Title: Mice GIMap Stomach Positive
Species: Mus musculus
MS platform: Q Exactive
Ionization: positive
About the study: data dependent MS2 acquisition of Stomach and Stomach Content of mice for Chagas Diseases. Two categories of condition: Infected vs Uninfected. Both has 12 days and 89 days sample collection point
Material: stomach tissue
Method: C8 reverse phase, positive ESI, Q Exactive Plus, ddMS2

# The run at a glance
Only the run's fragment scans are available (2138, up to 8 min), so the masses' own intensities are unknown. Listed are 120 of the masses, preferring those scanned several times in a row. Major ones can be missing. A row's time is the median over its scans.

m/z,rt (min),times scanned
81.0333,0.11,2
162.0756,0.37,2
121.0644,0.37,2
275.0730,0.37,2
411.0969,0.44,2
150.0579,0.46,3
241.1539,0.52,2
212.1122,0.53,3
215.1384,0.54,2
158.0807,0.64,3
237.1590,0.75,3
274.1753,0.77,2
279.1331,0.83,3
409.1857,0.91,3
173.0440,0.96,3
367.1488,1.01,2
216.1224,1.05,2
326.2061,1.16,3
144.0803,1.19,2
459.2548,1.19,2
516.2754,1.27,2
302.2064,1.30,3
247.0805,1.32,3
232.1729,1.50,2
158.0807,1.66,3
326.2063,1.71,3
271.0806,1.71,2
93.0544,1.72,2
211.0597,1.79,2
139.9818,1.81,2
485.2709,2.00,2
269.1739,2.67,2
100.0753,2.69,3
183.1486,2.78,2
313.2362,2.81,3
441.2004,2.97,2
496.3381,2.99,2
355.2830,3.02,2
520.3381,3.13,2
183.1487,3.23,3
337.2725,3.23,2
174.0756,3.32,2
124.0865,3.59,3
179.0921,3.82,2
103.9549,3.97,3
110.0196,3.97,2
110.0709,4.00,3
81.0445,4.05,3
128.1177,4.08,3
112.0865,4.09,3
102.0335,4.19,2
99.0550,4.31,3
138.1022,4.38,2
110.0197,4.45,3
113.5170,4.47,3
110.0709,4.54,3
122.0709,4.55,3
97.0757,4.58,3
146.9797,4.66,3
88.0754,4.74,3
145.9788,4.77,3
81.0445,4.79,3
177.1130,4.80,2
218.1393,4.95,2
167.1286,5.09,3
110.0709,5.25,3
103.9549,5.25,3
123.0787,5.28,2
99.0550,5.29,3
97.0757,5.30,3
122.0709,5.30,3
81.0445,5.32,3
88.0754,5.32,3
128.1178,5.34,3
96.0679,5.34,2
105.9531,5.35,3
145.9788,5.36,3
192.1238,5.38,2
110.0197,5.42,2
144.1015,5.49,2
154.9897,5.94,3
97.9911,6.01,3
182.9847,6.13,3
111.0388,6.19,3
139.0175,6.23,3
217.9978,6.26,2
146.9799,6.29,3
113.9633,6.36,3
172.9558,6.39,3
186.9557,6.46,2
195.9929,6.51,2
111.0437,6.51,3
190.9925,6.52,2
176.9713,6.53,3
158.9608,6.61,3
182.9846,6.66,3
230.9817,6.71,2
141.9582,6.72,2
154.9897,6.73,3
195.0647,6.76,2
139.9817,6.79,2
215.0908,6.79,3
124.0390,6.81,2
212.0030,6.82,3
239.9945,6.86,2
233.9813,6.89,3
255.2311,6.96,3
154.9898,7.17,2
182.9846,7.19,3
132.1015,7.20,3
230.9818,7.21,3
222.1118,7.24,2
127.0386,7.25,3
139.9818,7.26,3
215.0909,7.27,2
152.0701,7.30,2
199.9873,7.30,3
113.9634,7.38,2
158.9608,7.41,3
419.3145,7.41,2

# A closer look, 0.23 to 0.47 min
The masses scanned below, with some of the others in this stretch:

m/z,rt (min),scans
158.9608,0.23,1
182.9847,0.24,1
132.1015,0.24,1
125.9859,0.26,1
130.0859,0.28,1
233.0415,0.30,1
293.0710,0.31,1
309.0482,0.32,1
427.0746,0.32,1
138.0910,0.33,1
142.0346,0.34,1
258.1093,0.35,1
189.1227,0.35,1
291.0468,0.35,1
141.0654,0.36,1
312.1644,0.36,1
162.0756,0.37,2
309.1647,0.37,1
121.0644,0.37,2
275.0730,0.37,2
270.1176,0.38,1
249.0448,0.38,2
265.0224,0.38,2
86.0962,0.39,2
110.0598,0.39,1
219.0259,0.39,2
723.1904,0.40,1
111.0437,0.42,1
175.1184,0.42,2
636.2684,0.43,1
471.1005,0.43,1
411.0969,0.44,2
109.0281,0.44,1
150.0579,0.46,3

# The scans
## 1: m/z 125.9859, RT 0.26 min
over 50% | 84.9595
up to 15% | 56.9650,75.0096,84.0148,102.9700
Probably not a sample metabolite as such: calcium adduct ion, CaC3H4NO2+.

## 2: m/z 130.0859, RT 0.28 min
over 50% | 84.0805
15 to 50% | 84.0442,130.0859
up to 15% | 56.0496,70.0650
Tentatively Pipecolic acid, O=C(O)C1CCCCN1 (C6H11NO2, [M+H]+). Class: Carboxylic acids and derivatives.
Ranked candidates for C6H11NO2 [M+H]+: Pipecolic acid, O=C(O)C1CCCCN1 (0.70); other (0.30)
Annotated peaks: 70.0650: C4H8N+ (loss of C2H4O2); 84.0442: C4H6NO+ (loss of C2H6O); 84.0805: C5H10N+ (loss of CH2O2); 130.0859: precursor

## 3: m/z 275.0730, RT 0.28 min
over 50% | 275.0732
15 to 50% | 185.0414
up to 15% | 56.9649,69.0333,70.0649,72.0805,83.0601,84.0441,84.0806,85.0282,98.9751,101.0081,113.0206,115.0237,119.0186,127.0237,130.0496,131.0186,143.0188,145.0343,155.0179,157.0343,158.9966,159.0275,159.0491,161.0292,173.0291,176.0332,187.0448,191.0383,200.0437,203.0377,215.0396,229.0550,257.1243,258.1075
Precursor loses C6H10O5 to 113.0206. Fragments with one fitting formula: 130.0496 C5H8NO3+, 85.0282 C4H5O2+, 84.0806 C5H10N+, 84.0441 C4H6NO+, 83.0601 C4H7N2+, 72.0805 C4H10N+, 70.0649 C4H8N+, 69.0333 C4H5O+.

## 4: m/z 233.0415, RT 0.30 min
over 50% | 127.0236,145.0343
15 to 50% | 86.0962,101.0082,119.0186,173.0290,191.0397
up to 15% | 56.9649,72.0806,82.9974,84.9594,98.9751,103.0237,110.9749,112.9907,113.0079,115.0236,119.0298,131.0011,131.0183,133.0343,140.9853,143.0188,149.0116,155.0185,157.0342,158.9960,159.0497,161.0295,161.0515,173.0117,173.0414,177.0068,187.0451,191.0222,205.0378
Fragments with one fitting formula: 72.0806 C4H10N+.

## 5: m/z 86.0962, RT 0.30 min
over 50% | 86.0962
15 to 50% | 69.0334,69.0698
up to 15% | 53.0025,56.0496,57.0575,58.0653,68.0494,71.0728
Ion C5H12N+, likely [M+H]+ of C5H11N; structure open.

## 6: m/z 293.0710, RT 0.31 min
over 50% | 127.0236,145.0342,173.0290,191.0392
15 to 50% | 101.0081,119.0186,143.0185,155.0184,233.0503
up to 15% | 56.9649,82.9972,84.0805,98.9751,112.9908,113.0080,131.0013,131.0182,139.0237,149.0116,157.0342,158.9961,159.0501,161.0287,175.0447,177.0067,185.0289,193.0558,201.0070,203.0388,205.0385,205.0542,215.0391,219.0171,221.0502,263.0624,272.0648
Precursor loses C2H4O2 to 233.0503, C6H10O5 to 131.0182.

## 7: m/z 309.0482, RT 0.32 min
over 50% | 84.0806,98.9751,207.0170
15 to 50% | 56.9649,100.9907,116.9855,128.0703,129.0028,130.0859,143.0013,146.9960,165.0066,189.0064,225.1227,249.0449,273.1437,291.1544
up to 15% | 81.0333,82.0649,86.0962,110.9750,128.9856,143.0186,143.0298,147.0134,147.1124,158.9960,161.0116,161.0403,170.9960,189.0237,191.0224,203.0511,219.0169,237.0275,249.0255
Precursor loses C6H10O5 to 146.9960, C6H12O6 to 128.9856. Fragments with one fitting formula: 130.0859 C6H12NO2+, 128.0703 C6H10NO2+, 86.0962 C5H12N+, 84.0806 C5H10N+, 82.0649 C5H8N+, 81.0333 C5H5O+.

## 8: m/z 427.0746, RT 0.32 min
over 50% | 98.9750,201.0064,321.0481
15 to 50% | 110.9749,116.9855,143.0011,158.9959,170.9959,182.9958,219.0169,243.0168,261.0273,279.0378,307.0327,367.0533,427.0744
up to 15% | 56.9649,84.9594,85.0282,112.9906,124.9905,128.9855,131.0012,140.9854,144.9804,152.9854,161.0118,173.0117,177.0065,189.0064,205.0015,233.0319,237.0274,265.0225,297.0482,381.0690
Precursor loses C2H4O2 to 367.0533, C6H10O5 to 265.0225.

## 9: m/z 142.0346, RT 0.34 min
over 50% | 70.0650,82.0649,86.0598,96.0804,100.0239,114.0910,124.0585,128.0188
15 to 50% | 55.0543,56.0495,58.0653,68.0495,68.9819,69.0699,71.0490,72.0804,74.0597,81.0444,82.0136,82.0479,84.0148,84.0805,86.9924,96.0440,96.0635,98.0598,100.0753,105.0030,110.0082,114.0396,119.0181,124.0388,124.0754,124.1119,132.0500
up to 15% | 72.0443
Precursor loses CO to 114.0396, CH4O to 110.0082, C2H2O to 100.0239, C2H4O2 to 82.0136. Fragments with one fitting formula: 72.0443 C3H6NO+.

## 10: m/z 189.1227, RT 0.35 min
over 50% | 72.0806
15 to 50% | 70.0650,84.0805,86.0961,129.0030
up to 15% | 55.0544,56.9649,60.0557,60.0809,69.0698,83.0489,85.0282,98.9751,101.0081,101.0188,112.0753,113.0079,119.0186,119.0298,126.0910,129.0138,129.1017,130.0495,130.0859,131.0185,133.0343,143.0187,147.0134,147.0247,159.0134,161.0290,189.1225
Ion C8H17N2O3+, likely [M+H]+ of C8H16N2O3; structure open.
Annotated peaks: 55.0544: C4H7+; 60.0809: C3H10N+; 70.0650: C4H8N+; 72.0806: C4H10N+; 84.0805: C5H10N+; 86.0961: C5H12N+; 112.0753: C6H10NO+ (loss of C2H7NO2); 126.0910: C7H12NO+ (loss of CH5NO2); 130.0495: C5H8NO3+ (loss of C3H9N); 130.0859: C6H12NO2+ (loss of C2H5NO); 189.1225: precursor

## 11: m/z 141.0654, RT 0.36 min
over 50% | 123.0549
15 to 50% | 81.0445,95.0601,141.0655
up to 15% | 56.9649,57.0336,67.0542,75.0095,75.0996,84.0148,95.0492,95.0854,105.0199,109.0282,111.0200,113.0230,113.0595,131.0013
Tentatively imidazole propionate, O=C(O)CCc1c[nH]cn1 (C6H8N2O2, [M+H]+). Class: Azoles.
Ranked candidates for C6H8N2O2 [M+H]+: imidazole propionate, O=C(O)CCc1c[nH]cn1 (0.51); 2-(1,2-dihydropyrazin-2-yl)acetic acid, O=C(O)CC1C=NC=CN1 (0.05); other (0.44)
Annotated peaks: 67.0542: C5H7+ (loss of CH2N2O2); 81.0445: C4H5N2+ (loss of C2H4O2); 95.0601: C5H7N2+ (loss of CH2O2); 123.0549: C6H7N2O+ (loss of H2O); 141.0655: precursor

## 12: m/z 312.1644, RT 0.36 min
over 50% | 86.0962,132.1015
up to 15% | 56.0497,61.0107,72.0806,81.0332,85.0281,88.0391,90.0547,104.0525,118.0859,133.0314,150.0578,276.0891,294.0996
Best ion formula, uncertain: C12H26NO8+. Another ion of the same compound would help confirm this.
Annotated peaks: 72.0806: C4H10N+; 86.0962: C5H12N+; 118.0859: C5H12NO2+; 132.1015: C6H14NO2+

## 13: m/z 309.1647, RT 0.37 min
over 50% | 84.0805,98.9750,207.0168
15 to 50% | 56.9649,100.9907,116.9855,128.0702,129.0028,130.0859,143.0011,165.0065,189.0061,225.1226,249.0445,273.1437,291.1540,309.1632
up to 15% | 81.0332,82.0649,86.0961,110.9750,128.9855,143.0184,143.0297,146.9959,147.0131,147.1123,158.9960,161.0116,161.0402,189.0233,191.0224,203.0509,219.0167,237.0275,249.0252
Tentatively fructosyl-lysine, NC(CCCCNCC(=O)C(O)C(O)C(O)CO)C(=O)O (C12H24N2O7, [M+H]+).

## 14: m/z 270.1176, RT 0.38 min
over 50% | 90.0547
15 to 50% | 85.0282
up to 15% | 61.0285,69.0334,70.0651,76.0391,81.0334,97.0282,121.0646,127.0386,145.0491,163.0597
Best ion formula, uncertain: C9H20NO8+.
Ranked candidates: O=C(O)CCOCC1OC(O)C(O)C(O)C1O as [M+NH4]+ (0.07); OCC1OC(OCCCN(O)O)C(O)C(O)C1O as [M+H]+ (0.04); other (0.89)
Annotated peaks: 69.0334: C4H5O+; 76.0391: C2H6NO2+; 85.0282: C4H5O2+; 90.0547: C3H8NO2+; 97.0282: C5H5O2+; 127.0386: C6H7O3+; 145.0491: C6H9O4+

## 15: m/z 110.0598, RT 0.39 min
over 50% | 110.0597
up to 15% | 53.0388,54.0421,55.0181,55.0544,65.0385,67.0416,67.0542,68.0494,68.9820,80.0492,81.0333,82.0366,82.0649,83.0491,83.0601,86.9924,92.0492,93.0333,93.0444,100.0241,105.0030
Ion C6H8NO+, likely [M+H]+ of C6H7NO; structure open.
Annotated peaks: 53.0388: C4H5+ (loss of C2H3NO); 55.0181: C3H3O+ (loss of C3H5N); 55.0544: C4H7+ (loss of C2HNO); 65.0385: C5H5+ (loss of CH3NO); 67.0542: C5H7+ (loss of HNCO); 68.0494: C4H6N+ (loss of C2H2O); 80.0492: C5H6N+ (loss of CH2O); 81.0333: C5H5O+ (loss of CH3N); 82.0649: C5H8N+ (loss of CO); 83.0491: C5H7O+ (loss of HCN); 92.0492: C6H6N+ (loss of H2O); 93.0333: C6H5O+ (loss of NH3); 110.0597: precursor

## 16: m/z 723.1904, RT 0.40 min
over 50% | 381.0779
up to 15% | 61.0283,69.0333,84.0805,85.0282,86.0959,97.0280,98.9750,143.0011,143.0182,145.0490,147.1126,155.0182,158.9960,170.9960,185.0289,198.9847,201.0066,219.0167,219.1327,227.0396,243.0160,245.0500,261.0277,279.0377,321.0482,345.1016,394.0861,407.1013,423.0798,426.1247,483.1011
Fragments with one fitting formula: 86.0959 C5H12N+, 85.0282 C4H5O2+, 69.0333 C4H5O+.

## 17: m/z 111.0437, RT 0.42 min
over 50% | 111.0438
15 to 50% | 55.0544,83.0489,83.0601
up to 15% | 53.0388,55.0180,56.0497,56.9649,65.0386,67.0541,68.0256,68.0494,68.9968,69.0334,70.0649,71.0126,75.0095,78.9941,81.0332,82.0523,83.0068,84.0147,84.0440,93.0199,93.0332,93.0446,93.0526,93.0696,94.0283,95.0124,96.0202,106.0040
Ion C6H7O2+, likely [M+H]+ of C6H6O2; structure open.
Ranked candidates for C6H6O2 [M+H]+: 2-Furanacetaldehyde, O=CCc1ccco1 (0.21); Hydroquinone, Oc1ccc(O)cc1 (0.05); Resorcinol, Oc1cccc(O)c1 (0.04); 2-(furan-3-yl)acetaldehyde, O=CCc1ccoc1 (0.03); other (0.67)
Annotated peaks: 53.0388: C4H5+ (loss of C2H2O2); 55.0180: C3H3O+ (loss of C3H4O); 55.0544: C4H7+ (loss of C2O2); 65.0386: C5H5+ (loss of CH2O2); 67.0541: C5H7+ (loss of CO2); 69.0334: C4H5O+ (loss of C2H2O); 83.0489: C5H7O+ (loss of CO); 93.0332: C6H5O+ (loss of H2O); 95.0124: C5H3O2+ (loss of CH4); 111.0438: precursor

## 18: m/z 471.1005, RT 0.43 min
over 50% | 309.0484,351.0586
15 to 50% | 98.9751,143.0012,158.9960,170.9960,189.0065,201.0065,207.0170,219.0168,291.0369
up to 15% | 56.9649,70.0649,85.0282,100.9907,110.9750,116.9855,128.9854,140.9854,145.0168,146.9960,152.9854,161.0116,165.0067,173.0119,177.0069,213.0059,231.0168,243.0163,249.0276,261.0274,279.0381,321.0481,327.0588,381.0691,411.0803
Reads as metal adduct ion.

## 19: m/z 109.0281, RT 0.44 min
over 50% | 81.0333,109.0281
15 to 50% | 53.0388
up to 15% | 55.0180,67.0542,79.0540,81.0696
Ion formula C6H5O2+; adduct and structure open.
Annotated peaks: 53.0388: C4H5+ (loss of C2O2); 55.0180: C3H3O+ (loss of C3H2O); 81.0333: C5H5O+ (loss of CO); 109.0281: precursor

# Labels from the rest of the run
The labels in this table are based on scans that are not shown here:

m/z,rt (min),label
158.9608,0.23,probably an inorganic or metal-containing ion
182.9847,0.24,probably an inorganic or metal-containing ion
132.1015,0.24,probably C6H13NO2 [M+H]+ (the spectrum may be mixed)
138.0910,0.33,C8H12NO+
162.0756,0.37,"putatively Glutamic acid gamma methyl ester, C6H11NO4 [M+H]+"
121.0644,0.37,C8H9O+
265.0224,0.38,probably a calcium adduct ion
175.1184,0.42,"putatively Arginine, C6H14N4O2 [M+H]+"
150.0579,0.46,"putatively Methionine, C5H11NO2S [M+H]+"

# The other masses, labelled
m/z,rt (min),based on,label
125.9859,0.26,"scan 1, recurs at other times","probably a calcium adduct ion (perhaps background, or a peak's tail)"
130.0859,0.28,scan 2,"tentatively Pipecolic acid, C6H11NO2 [M+H]+"
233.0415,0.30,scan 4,unlabelled
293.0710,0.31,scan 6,unlabelled
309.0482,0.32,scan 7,unlabelled
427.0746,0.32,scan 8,unlabelled
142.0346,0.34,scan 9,unlabelled
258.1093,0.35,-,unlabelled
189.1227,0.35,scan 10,probably C8H16N2O3 [M+H]+
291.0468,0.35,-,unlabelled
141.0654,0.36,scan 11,"tentatively imidazole propionate, C6H8N2O2 [M+H]+"
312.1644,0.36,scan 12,tentatively C12H26NO8+
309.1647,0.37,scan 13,"tentatively fructosyl-lysine, C12H24N2O7 [M+H]+"
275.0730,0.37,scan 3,unlabelled
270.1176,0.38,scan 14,tentatively C9H20NO8+
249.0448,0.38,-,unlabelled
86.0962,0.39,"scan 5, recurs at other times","probably C5H11N [M+H]+ (perhaps background, or a peak's tail)"
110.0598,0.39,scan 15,probably C6H7NO [M+H]+
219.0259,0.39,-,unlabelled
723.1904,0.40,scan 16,unlabelled
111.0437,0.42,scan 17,probably C6H6O2 [M+H]+
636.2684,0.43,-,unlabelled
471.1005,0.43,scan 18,probably a metal adduct ion
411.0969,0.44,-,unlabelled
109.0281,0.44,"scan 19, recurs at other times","C6H5O2+ (perhaps background, or a peak's tail)"